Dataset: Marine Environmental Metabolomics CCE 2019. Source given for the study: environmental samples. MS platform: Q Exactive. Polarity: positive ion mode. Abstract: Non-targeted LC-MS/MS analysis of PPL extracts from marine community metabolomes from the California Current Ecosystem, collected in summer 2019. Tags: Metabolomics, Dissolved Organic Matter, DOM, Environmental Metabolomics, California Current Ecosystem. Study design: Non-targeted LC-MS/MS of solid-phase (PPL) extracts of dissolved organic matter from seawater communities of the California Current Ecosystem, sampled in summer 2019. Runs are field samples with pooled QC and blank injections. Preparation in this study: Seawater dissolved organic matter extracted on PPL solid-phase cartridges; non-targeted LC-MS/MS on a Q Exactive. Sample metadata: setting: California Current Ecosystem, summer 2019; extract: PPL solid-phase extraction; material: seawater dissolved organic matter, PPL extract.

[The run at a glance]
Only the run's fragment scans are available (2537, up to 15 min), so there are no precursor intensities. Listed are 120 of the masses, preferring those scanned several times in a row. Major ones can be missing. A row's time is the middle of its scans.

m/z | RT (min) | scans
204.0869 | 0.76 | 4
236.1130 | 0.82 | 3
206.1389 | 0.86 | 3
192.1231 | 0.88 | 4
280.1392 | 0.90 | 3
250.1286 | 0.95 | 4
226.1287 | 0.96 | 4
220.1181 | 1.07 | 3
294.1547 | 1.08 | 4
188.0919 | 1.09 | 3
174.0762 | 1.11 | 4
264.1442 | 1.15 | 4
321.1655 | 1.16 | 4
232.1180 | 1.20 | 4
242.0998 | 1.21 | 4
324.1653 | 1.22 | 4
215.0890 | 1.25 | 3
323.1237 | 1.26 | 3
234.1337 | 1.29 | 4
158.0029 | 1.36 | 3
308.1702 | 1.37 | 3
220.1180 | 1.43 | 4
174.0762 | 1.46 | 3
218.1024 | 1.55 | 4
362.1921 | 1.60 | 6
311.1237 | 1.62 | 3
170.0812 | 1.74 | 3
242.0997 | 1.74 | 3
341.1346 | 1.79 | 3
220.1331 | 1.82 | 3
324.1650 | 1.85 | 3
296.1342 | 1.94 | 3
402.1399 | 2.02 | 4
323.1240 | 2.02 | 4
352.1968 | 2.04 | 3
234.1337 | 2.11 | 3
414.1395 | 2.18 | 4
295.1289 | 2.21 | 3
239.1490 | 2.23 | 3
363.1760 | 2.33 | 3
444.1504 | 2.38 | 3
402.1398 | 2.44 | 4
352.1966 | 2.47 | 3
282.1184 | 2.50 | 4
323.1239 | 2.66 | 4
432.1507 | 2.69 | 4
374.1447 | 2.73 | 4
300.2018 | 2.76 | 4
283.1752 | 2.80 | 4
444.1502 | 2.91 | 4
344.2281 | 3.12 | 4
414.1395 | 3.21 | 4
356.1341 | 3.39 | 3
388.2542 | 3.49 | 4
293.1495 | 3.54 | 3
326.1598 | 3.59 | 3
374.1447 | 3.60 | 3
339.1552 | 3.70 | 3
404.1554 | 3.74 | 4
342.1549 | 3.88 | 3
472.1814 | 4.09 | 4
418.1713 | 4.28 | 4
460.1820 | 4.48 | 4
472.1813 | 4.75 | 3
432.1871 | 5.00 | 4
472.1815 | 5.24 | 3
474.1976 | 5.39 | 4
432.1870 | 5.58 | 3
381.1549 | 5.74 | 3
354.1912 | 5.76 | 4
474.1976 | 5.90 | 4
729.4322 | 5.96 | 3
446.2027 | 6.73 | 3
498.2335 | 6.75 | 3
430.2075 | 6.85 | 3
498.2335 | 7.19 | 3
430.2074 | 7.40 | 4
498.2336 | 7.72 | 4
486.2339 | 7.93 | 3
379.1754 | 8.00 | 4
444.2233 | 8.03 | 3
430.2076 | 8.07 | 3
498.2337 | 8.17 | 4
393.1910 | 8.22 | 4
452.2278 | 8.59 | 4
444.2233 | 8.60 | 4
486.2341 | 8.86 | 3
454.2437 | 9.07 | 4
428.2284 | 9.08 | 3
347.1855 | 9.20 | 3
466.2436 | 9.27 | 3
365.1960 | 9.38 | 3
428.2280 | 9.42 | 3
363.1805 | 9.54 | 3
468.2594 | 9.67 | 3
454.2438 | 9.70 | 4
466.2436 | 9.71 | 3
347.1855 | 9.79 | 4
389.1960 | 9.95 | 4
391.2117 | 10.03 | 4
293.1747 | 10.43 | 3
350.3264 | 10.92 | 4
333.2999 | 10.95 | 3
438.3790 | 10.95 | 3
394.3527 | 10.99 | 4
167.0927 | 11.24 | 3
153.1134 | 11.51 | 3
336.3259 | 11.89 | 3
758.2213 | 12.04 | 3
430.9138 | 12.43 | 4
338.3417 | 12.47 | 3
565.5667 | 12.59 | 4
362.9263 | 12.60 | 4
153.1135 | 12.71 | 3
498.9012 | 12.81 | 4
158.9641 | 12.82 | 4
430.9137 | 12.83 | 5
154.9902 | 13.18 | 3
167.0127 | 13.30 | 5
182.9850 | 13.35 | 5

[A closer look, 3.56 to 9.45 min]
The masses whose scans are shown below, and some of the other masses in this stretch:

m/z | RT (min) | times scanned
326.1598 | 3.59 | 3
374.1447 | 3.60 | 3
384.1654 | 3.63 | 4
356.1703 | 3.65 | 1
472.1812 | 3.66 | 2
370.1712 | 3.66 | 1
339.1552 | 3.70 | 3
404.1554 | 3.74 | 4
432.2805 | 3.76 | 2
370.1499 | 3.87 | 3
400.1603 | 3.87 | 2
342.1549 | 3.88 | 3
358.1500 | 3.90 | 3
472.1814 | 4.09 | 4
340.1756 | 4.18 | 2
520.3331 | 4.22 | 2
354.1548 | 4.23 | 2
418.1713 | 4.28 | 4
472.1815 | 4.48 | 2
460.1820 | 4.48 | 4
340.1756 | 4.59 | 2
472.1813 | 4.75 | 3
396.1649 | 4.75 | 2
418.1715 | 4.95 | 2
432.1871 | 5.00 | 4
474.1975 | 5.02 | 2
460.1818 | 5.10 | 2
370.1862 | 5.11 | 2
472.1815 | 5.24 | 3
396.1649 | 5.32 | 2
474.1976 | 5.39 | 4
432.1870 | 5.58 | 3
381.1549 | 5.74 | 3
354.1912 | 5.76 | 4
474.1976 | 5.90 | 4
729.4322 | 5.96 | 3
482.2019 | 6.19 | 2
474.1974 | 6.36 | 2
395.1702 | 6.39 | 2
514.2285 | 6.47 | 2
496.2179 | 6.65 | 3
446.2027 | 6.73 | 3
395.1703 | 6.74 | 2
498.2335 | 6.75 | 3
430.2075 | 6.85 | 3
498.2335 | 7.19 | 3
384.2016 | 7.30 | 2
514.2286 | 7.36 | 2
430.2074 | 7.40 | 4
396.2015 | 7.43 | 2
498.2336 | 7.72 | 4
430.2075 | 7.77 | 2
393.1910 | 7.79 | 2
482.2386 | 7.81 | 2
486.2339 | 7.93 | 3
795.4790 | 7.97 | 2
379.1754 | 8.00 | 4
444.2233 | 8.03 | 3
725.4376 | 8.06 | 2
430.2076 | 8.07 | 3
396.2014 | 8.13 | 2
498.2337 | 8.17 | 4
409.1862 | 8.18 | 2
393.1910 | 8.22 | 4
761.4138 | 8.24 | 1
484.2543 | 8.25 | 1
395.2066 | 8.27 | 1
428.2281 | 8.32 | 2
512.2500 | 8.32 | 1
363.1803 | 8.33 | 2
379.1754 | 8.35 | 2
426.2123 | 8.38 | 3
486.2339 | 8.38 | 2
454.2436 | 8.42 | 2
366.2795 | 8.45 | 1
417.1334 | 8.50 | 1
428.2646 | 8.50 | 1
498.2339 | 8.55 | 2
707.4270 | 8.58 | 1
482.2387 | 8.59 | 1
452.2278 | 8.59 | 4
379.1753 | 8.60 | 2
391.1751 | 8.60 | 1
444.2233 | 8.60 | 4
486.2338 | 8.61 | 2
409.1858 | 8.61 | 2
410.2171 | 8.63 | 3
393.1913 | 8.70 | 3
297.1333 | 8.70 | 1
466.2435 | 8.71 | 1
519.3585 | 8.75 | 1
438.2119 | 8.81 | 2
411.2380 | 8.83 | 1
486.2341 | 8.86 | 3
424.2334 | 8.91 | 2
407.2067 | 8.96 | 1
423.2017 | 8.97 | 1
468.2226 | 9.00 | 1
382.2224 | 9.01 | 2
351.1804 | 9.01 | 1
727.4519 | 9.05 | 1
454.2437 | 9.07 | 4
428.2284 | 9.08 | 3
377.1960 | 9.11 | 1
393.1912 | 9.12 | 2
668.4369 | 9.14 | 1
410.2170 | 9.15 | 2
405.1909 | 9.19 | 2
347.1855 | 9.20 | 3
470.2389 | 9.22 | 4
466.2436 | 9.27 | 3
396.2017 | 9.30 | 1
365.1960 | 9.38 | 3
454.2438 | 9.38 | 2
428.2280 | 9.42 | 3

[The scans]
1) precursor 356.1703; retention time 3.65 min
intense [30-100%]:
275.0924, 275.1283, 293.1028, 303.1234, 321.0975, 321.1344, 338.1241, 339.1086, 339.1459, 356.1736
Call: Ion formula C17H26NO7+; adduct and structure open.
Annotated peaks: 356.1736: C17H26NO7+ precursor; 339.1459: C17H23O7+ loss of NH3; 321.1344: C17H21O6+ loss of H2O + NH3; 303.1234: C17H19O5+ loss of 2 H2O + NH3; 293.1028: C15H17O6+; 275.1283: C16H19O4+; 275.0924: C15H15O5+

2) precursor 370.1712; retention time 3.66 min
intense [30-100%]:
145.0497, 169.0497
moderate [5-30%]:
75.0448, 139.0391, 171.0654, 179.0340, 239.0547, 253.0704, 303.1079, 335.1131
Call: Ion C14H28NO10+, likely [M+NH4]+ of C14H24O10; structure open.
Annotated peaks: 303.1079: C13H19O8+; 179.0340: C9H7O4+; 171.0654: C8H11O4+; 169.0497: C8H9O4+; 145.0497: C6H9O4+; 139.0391: C7H7O3+; 75.0448: C3H7O2+

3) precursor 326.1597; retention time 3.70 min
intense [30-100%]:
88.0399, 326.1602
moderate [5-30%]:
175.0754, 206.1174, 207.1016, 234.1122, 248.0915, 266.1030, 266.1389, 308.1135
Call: Ion formula C16H24NO6+; adduct and structure open.
Annotated peaks: 326.1602: C16H24NO6+ precursor; 266.1389: C14H20NO4+ loss of C2H4O2; 266.1030: C13H16NO5+ loss of C3H8O; 207.1016: C12H15O3+; 206.1174: C12H16NO2+; 175.0754: C11H11O2+; 88.0399: C3H6NO2+

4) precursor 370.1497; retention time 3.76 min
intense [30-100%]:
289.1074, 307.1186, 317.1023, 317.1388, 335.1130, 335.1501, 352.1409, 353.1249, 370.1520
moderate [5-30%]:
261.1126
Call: Ion formula C17H24NO8+; adduct and structure open.
Annotated peaks: 370.1520: C17H24NO8+ precursor; 353.1249: C17H21O8+ loss of NH3; 352.1409: C17H22NO7+ loss of H2O; 335.1130: C17H19O7+ loss of H2O + NH3; 317.1023: C17H17O6+ loss of 2 H2O + NH3; 307.1186: C16H19O6+ loss of CH5NO2; 289.1074: C16H17O5+; 261.1126: C15H17O4+

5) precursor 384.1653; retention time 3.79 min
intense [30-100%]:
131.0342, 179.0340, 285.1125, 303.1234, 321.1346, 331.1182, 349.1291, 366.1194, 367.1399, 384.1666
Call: Ion formula C18H26NO8+; adduct and structure open.
Annotated peaks: 384.1666: C18H26NO8+ precursor; 367.1399: C18H23O8+ loss of NH3; 349.1291: C18H21O7+ loss of H2O + NH3; 331.1182: C18H19O6+ loss of 2 H2O + NH3; 321.1346: C17H21O6+ loss of CH5NO2; 303.1234: C17H19O5+; 285.1125: C17H17O4+; 179.0340: C9H7O4+; 131.0342: C5H7O4+

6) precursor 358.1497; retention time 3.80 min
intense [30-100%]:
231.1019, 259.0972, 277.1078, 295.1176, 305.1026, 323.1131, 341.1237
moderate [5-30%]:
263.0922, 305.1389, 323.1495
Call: Ion formula C16H24NO8+; adduct and structure open.
Annotated peaks: 341.1237: C16H21O8+ loss of NH3; 323.1131: C16H19O7+ loss of H2O + NH3; 305.1026: C16H17O6+ loss of 2 H2O + NH3; 295.1176: C15H19O6+ loss of CH5NO2; 277.1078: C15H17O5+; 263.0922: C14H15O5+; 259.0972: C15H15O4+; 231.1019: C14H15O3+

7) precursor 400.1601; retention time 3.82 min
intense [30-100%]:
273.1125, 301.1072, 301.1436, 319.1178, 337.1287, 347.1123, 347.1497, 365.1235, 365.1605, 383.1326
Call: Ion C18H26NO9+, likely [M+NH4]+ of C18H22O9; structure open.
Annotated peaks: 365.1235: C18H21O8+ loss of H2O + NH3; 337.1287: C17H21O7+ loss of CH5NO2; 319.1178: C17H19O6+; 301.1072: C17H17O5+; 273.1125: C16H17O4+

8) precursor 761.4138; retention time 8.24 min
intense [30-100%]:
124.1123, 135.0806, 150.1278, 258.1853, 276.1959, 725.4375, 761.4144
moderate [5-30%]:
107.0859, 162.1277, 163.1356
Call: Precursor loses HCl to 725.4375. Low-mass fragments fit 162.1277 C11H16N+, 150.1278 C10H16N+, 124.1123 C8H14N+, 107.0859 C8H11+.

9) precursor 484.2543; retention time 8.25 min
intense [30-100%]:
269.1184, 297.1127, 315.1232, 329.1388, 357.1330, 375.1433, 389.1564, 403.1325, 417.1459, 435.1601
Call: Ion formula probably C24H38NO9+. A better scan would help confirm this. Some main peaks are unassigned, so the spectrum may be mixed.

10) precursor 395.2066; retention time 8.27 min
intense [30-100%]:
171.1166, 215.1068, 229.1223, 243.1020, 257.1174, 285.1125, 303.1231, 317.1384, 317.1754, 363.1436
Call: Ion C21H31O7+, likely [M+H]+ of C21H30O7; structure open.
Annotated peaks: 317.1754: C19H25O4+ loss of C2H6O3; 317.1384: C18H21O5+; 229.1223: C15H17O2+; 215.1068: C14H15O2+; 171.1166: C13H15+

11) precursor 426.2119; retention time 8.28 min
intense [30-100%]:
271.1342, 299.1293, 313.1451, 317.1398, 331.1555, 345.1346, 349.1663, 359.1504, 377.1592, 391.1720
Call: Ion C21H32NO8+, likely [M+NH4]+ of C21H28O8; structure open.
Annotated peaks: 359.1504: C20H23O6+; 349.1663: C19H25O6+ loss of C2H7NO2; 345.1346: C19H21O6+; 331.1555: C19H23O5+; 317.1398: C18H21O5+; 313.1451: C19H21O4+; 299.1293: C18H19O4+

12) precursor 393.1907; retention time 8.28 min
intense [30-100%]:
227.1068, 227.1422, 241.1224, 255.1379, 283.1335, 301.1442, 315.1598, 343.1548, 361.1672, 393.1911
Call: Ion C21H29O7+, likely [M+H]+ of C21H28O7; structure open.
Annotated peaks: 393.1911: C21H29O7+ precursor; 361.1672: C20H25O6+ loss of CH4O; 343.1548: C20H23O5+; 315.1598: C19H23O4+ loss of C2H6O3; 301.1442: C18H21O4+ loss of C3H8O3; 283.1335: C18H19O3+; 255.1379: C17H19O2+; 241.1224: C16H17O2+; 227.1068: C15H15O2+

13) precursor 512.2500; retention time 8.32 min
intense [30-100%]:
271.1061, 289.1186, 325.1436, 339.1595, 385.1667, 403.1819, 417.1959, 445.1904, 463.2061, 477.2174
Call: Ion formula C25H38NO10+; adduct and structure open. A better scan would help confirm this.

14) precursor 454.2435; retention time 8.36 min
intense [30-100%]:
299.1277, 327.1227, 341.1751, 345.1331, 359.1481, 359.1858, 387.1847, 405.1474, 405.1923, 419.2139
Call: Ion C23H36NO8+, likely [M+NH4]+ of C23H32O8; structure open.

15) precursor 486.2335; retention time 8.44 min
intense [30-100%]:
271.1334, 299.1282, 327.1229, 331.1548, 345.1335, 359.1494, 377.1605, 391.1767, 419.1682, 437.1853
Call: Ion C23H36NO10+, likely [M+NH4]+ of C23H32O10; structure open.

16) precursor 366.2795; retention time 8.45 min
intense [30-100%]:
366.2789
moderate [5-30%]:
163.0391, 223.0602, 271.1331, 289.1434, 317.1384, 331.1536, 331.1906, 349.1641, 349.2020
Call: No annotation.

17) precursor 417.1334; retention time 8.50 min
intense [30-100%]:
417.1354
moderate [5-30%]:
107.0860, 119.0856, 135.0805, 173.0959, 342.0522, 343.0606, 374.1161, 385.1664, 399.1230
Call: Ion formula probably C25H21O6+.
Annotated peaks: 417.1354: C25H21O6+ precursor; 399.1230: C25H19O5+ loss of H2O; 374.1161: C23H18O5+•; 343.0606: C21H11O5+ loss of C4H10O; 173.0959: C12H13O+; 135.0805: C9H11O+; 119.0856: C9H11+; 107.0860: C8H11+

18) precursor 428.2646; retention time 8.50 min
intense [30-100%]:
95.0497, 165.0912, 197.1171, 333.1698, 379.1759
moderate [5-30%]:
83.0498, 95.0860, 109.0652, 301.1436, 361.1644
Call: Ion formula probably C22H38NO7+.
Annotated peaks: 333.1698: C19H25O5+; 197.1171: C11H17O3+; 165.0912: C10H13O2+; 109.0652: C7H9O+; 95.0860: C7H11+; 95.0497: C6H7O+; 83.0498: C5H7O+

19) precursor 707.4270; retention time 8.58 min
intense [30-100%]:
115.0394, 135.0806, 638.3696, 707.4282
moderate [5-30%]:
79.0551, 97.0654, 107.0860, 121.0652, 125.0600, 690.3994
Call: Candidate ion formulas, none certain: C41H59N2O8+, score 0.61. If right, neutral C41H58N2O8, [M+H]+. If C41H59N2O8+: fragments: 638.3696 C37H52NO8+, 135.0806 C9H11O+, 125.0600 C7H9O2+, 121.0652 C8H9O+, 115.0394 C5H7O3+, 107.0860 C8H11+, 97.0654 C6H9O+, 79.0551 C6H7+.

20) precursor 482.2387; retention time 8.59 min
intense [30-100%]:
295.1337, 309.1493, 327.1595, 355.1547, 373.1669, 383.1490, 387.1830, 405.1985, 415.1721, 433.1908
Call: Ion C24H36NO9+, likely [M+NH4]+ of C24H32O9; structure open.

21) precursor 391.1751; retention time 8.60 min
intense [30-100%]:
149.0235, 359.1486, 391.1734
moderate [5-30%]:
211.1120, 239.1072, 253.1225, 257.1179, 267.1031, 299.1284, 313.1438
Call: Ion C21H27O7+, likely [M+H]+ of C21H26O7; structure open.
Annotated peaks: 391.1734: C21H27O7+ precursor; 313.1438: C19H21O4+ loss of C2H6O3; 299.1284: C18H19O4+ loss of C3H8O3; 257.1179: C16H17O3+; 253.1225: C17H17O2+; 239.1072: C16H15O2+; 211.1120: C15H15O+; 149.0235: C8H5O3+

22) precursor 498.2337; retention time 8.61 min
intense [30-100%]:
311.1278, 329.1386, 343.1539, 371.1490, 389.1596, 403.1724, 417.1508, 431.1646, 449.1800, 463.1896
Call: Ion formula C24H36NO10+; adduct and structure open. A better scan would help confirm this.

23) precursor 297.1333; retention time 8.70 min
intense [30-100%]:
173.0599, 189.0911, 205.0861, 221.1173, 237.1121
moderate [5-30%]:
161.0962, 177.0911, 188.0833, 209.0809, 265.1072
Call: Ion C15H21O6+, likely [M+H]+ of C15H20O6; structure open.
Annotated peaks: 265.1072: C14H17O5+ loss of CH4O; 237.1121: C13H17O4+ loss of C2H4O2; 221.1173: C13H17O3+ loss of C2H4O3; 209.0809: C11H13O4+ loss of C4H8O2; 205.0861: C12H13O3+ loss of C3H8O3; 189.0911: C12H13O2+; 188.0833: C12H12O2+•; 177.0911: C11H13O2+; 161.0962: C11H13O+

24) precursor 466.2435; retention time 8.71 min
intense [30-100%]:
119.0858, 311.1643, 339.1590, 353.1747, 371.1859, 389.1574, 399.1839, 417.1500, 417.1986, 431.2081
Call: Ion formula C24H36NO8+; adduct and structure open.
Annotated peaks: 431.2081: C24H31O7+ loss of H2O + NH3; 371.1859: C22H27O5+; 353.1747: C22H25O4+; 339.1590: C21H23O4+; 119.0858: C9H11+

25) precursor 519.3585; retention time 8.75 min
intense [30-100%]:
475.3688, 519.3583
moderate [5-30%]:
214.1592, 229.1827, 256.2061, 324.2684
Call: Ion C33H47N2O3+, likely [M+H]+ of C33H46N2O3; structure open.
Annotated peaks: 519.3583: C33H47N2O3+ precursor; 475.3688: C32H47N2O+ loss of CO2; 256.2061: C18H26N+; 229.1827: C16H23N+•; 214.1592: C15H20N+

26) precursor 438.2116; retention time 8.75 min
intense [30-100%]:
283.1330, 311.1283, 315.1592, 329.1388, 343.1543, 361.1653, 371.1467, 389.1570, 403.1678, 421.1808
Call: Ion C22H32NO8+, likely [M+NH4]+ of C22H28O8; structure open.
Annotated peaks: 361.1653: C20H25O6+ loss of C2H7NO2; 343.1543: C20H23O5+; 329.1388: C19H21O5+; 315.1592: C19H23O4+; 311.1283: C19H19O4+

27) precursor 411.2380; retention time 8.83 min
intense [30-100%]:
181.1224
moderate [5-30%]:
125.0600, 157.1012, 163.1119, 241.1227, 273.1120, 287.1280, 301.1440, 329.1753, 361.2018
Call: Low-mass fragments fit 157.1012 C12H13+, 125.0600 C7H9O2+.

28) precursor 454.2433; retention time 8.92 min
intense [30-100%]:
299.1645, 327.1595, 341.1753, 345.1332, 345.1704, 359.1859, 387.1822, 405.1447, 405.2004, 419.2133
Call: Ion C23H36NO8+, likely [M+NH4]+ of C23H32O8; structure open.

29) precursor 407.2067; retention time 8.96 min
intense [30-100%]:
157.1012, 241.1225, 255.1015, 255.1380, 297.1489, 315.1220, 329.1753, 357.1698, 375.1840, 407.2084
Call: Ion C22H31O7+, likely [M+H]+ of C22H30O7; structure open.
Annotated peaks: 407.2084: C22H31O7+ precursor; 357.1698: C21H25O5+; 329.1753: C20H25O4+ loss of C2H6O3; 297.1489: C19H21O3+; 255.1380: C17H19O2+; 241.1225: C16H17O2+; 157.1012: C12H13+

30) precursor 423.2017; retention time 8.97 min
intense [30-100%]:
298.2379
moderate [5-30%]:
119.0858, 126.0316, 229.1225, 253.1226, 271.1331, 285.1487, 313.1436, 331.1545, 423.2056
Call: Ion C22H31O8+, likely [M+H]+ of C22H30O8; structure open.
Annotated peaks: 423.2056: C22H31O8+ precursor; 331.1545: C19H23O5+ loss of C3H8O3; 313.1436: C19H21O4+; 285.1487: C18H21O3+; 271.1331: C17H19O3+; 229.1225: C15H17O2+; 126.0316: C6H6O3+•; 119.0858: C9H11+

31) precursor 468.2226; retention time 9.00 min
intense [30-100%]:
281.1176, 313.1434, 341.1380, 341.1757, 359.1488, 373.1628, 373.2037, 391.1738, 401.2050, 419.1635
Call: Ion formula C23H34NO9+; adduct and structure open.

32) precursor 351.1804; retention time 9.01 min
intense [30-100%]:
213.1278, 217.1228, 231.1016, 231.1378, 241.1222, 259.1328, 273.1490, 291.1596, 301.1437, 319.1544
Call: Ion C19H27O6+, likely [M+H]+ of C19H26O6; structure open.
Annotated peaks: 319.1544: C18H23O5+ loss of CH4O; 301.1437: C18H21O4+; 291.1596: C17H23O4+ loss of C2H4O2; 273.1490: C17H21O3+ loss of C2H6O3; 241.1222: C16H17O2+; 231.1016: C14H15O3+; 217.1228: C14H17O2+; 213.1278: C15H17O+

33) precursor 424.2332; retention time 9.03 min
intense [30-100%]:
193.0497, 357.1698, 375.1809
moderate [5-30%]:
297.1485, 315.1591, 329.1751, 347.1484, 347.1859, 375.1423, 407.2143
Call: Appears at about the same time as scan 29, and together they fit one molecule, C22H30O7, as [M+H]+ there and [M+NH4]+ here. The ion is then C22H34NO7+.
Annotated peaks: 375.1809: C21H27O6+; 357.1698: C21H25O5+; 347.1859: C20H27O5+ loss of C2H7NO2; 329.1751: C20H25O4+; 315.1591: C19H23O4+; 297.1485: C19H21O3+; 193.0497: C10H9O4+

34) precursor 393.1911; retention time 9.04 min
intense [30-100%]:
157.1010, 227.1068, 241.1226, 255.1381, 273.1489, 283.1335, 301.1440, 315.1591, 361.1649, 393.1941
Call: Ion C21H29O7+, likely [M+H]+ of C21H28O7; structure open.
Annotated peaks: 393.1941: C21H29O7+ precursor; 361.1649: C20H25O6+ loss of CH4O; 315.1591: C19H23O4+ loss of C2H6O3; 301.1440: C18H21O4+ loss of C3H8O3; 283.1335: C18H19O3+; 273.1489: C17H21O3+; 255.1381: C17H19O2+; 241.1226: C16H17O2+; 227.1068: C15H15O2+; 157.1010: C12H13+

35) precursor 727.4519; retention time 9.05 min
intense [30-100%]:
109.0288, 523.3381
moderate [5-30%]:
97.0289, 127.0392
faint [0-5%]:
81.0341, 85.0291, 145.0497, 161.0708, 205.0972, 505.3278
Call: Low-mass fragments fit 127.0392 C6H7O3+, 109.0288 C6H5O2+, 97.0289 C5H5O2+.

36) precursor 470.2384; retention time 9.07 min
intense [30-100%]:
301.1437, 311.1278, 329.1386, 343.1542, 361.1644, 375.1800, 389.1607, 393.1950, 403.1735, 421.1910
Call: Ion C23H36NO9+, likely [M+NH4]+ of C23H32O9; structure open.

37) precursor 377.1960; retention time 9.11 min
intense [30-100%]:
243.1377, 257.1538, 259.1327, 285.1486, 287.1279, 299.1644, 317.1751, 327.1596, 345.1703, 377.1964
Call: Ion C21H29O6+, likely [M+H]+ of C21H28O6; structure open.
Annotated peaks: 377.1964: C21H29O6+ precursor; 345.1703: C20H25O5+ loss of CH4O; 327.1596: C20H23O4+; 317.1751: C19H25O4+ loss of C2H4O2; 299.1644: C19H23O3+ loss of C2H6O3; 287.1279: C17H19O4+ loss of C4H10O2; 285.1486: C18H21O3+ loss of C3H8O3; 257.1538: C17H21O2+

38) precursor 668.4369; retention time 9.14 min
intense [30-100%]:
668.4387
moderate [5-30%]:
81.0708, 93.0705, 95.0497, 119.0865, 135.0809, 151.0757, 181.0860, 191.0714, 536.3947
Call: Ion formula probably C36H62NO10+.
Annotated peaks: 668.4387: C36H62NO10+ precursor; 536.3947: C31H54NO6+; 191.0714: C11H11O3+; 181.0860: C10H13O3+; 151.0757: C9H11O2+; 135.0809: C9H11O+; 119.0865: C9H11+; 95.0497: C6H7O+; 93.0705: C7H9+; 81.0708: C6H9+

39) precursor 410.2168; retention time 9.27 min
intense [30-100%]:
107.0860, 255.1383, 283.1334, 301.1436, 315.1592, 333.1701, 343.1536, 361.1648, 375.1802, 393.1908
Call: This mass peaks at the same time as that of scan 34, and together they fit one molecule, C21H28O7, as [M+H]+ there and [M+NH4]+ here. The ion is then C21H32NO7+.
Annotated peaks: 393.1908: C21H29O7+ loss of NH3; 375.1802: C21H27O6+ loss of H2O + NH3; 361.1648: C20H25O6+; 333.1701: C19H25O5+ loss of C2H7NO2; 315.1592: C19H23O4+; 301.1436: C18H21O4+; 283.1334: C18H19O3+; 107.0860: C8H11+

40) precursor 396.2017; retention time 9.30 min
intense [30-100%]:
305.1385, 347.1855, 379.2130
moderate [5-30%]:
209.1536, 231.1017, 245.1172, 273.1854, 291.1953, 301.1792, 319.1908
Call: Ion C20H30NO7+, likely [M+NH4]+ of C20H26O7; structure open.
Chance of each structure for C20H26O7 [M+NH4]+: 0.12 COC(=O)CC1OC(=O)C=C2C3(C)CCCC(C)(C(C)=O)C3C(O)C3OC213; 0.88 other
Annotated peaks: 319.1908: C19H27O4+ loss of CH3NO3; 305.1385: C17H21O5+ loss of C3H9NO2; 273.1854: C18H25O2+; 245.1172: C15H17O3+; 231.1017: C14H15O3+; 209.1536: C13H21O2+

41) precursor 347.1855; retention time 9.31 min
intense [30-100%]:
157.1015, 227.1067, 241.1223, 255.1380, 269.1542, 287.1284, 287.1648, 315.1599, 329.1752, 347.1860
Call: Ion formula C20H27O5+; adduct and structure open.
Annotated peaks: 347.1860: C20H27O5+ precursor; 329.1752: C20H25O4+ loss of H2O; 315.1599: C19H23O4+ loss of CH4O; 287.1648: C18H23O3+ loss of C2H4O2; 287.1284: C17H19O4+ loss of C3H8O; 269.1542: C18H21O2+ loss of C2H6O3; 255.1380: C17H19O2+ loss of C3H8O3; 241.1223: C16H17O2+; 227.1067: C15H15O2+; 157.1015: C12H13+

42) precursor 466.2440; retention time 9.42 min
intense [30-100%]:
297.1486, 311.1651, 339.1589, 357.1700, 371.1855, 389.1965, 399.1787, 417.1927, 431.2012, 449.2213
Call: Ion C24H36NO8+, likely [M+NH4]+ of C24H32O8; structure open.
Annotated peaks: 417.1927: C23H29O7+; 389.1965: C22H29O6+ loss of C2H7NO2; 371.1855: C22H27O5+; 357.1700: C21H25O5+

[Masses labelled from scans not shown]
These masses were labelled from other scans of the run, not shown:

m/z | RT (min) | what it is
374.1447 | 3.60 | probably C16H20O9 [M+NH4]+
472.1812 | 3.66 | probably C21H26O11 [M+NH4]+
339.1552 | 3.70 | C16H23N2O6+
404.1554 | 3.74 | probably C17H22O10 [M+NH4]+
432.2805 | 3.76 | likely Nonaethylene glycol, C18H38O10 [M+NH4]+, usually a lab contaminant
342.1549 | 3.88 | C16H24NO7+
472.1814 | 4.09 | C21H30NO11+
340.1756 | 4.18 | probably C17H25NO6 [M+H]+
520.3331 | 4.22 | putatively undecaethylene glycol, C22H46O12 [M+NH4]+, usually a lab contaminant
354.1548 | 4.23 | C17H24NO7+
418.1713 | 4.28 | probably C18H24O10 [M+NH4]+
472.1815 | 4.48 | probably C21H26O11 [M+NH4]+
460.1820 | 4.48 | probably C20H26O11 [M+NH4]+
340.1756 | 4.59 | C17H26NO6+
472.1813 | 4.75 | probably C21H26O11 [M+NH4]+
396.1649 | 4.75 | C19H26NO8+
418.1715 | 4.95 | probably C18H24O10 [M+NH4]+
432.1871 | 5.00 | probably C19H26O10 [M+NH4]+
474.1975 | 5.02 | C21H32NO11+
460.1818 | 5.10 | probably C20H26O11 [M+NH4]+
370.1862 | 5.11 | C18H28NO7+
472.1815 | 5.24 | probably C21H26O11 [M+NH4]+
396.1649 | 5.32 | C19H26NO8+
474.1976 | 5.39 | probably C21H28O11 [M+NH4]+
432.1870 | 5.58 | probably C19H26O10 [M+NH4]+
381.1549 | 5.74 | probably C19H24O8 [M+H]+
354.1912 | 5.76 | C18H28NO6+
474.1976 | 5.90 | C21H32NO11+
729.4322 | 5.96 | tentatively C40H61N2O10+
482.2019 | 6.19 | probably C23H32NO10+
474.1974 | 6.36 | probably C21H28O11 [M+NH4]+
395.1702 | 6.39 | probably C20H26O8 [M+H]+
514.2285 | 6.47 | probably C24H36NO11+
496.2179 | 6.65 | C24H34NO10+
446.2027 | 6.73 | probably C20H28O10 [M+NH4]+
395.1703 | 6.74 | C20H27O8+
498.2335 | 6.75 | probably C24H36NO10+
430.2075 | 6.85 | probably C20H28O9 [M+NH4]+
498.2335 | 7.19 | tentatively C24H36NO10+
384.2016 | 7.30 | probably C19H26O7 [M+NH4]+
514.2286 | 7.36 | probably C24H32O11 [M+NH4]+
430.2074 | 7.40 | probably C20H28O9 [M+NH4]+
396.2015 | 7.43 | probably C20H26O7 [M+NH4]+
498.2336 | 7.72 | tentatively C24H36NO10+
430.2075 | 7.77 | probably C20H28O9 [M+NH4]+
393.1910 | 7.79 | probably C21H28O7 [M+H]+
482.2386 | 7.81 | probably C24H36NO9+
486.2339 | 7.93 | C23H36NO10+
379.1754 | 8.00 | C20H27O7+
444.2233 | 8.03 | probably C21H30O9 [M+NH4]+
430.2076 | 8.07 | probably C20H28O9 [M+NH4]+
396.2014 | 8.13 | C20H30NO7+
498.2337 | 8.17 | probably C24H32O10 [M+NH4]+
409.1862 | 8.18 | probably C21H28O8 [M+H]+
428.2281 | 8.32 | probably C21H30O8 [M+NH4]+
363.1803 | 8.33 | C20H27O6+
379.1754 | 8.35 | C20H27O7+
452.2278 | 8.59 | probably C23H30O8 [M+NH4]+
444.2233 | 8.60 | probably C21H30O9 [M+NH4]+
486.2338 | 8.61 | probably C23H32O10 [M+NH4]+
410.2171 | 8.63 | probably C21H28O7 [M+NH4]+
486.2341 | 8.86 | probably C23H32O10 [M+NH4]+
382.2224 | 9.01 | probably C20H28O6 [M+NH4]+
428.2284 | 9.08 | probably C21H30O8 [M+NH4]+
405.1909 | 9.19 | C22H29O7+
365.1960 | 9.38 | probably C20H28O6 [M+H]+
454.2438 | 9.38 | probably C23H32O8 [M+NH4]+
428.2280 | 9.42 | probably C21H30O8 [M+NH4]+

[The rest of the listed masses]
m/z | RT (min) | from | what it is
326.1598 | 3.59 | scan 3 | C16H24NO6+
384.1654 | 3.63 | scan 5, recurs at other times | C18H26NO8+ (perhaps background, or a peak's tail)
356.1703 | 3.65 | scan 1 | C17H26NO7+
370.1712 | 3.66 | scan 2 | probably C14H24O10 [M+NH4]+
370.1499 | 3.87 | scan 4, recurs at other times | C17H24NO8+ (perhaps background, or a peak's tail)
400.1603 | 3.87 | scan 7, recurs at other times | probably C18H22O9 [M+NH4]+ (perhaps background, or a peak's tail)
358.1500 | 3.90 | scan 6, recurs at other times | C16H24NO8+ (perhaps background, or a peak's tail)
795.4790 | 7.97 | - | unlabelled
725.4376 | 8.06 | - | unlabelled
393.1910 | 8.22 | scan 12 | probably C21H28O7 [M+H]+
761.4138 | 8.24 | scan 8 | unlabelled
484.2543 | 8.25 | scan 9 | tentatively C24H38NO9+ (the spectrum may be mixed)
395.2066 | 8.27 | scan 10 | probably C21H30O7 [M+H]+
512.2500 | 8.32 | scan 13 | probably C25H38NO10+
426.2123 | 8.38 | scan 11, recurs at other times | probably C21H28O8 [M+NH4]+ (perhaps background, or a peak's tail)
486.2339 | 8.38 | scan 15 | probably C23H32O10 [M+NH4]+
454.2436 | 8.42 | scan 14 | probably C23H32O8 [M+NH4]+
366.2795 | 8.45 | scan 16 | unlabelled
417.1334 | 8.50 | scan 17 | tentatively C25H21O6+
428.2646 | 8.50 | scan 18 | tentatively C22H38NO7+
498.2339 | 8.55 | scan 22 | probably C24H36NO10+
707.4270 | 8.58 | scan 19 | unlabelled
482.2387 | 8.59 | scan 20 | probably C24H32O9 [M+NH4]+
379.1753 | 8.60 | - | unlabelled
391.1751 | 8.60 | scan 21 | probably C21H26O7 [M+H]+
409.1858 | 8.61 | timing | probably [M+H-H2O]+ of the molecule that gives 444.2233 (C21H30O9)
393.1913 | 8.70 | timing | probably [M+H]+ of the molecule that gives 410.2171 (C21H28O7)
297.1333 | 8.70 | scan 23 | probably C15H20O6 [M+H]+
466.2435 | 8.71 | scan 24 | C24H36NO8+
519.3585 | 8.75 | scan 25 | probably C33H46N2O3 [M+H]+
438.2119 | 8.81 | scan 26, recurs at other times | probably C22H28O8 [M+NH4]+ (perhaps background, or a peak's tail)
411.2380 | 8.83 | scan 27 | unlabelled
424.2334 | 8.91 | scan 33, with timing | probably [M+NH4]+ of the molecule that gives 407.2067 (C22H30O7)
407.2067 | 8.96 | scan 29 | probably C22H30O7 [M+H]+
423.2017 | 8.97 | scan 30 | probably C22H30O8 [M+H]+
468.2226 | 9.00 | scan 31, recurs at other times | probably C23H34NO9+ (perhaps background, or a peak's tail)
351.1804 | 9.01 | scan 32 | probably C19H26O6 [M+H]+
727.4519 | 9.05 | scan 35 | unlabelled
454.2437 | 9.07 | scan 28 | probably C23H32O8 [M+NH4]+
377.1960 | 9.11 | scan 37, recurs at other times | probably C21H28O6 [M+H]+ (perhaps background, or a peak's tail)
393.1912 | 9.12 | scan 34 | probably C21H28O7 [M+H]+
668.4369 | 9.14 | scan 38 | tentatively C36H62NO10+
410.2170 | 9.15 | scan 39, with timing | probably [M+NH4]+ of the molecule that gives 393.1912 (C21H28O7)
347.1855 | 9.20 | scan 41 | C20H27O5+
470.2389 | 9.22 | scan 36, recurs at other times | probably C23H32O9 [M+NH4]+ (perhaps background, or a peak's tail)
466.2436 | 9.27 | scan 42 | probably C24H32O8 [M+NH4]+
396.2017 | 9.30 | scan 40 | probably C20H26O7 [M+NH4]+

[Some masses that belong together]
- At 8.60 min, 2 masses probably come from one molecule, C21H30O9: 444.2233 [M+NH4]+ and 409.1858 [M+H-H2O]+.
- At 8.63 min, 2 masses probably come from one molecule, C21H28O7: 410.2171 [M+NH4]+ and 393.1913 [M+H]+.
- At 8.96 min, 2 masses probably come from one molecule, C22H30O7: 407.2067 [M+H]+ and 424.2334 [M+NH4]+.
- At 9.12 min, 2 masses probably come from one molecule, C21H28O7: 393.1912 [M+H]+ and 410.2170 [M+NH4]+.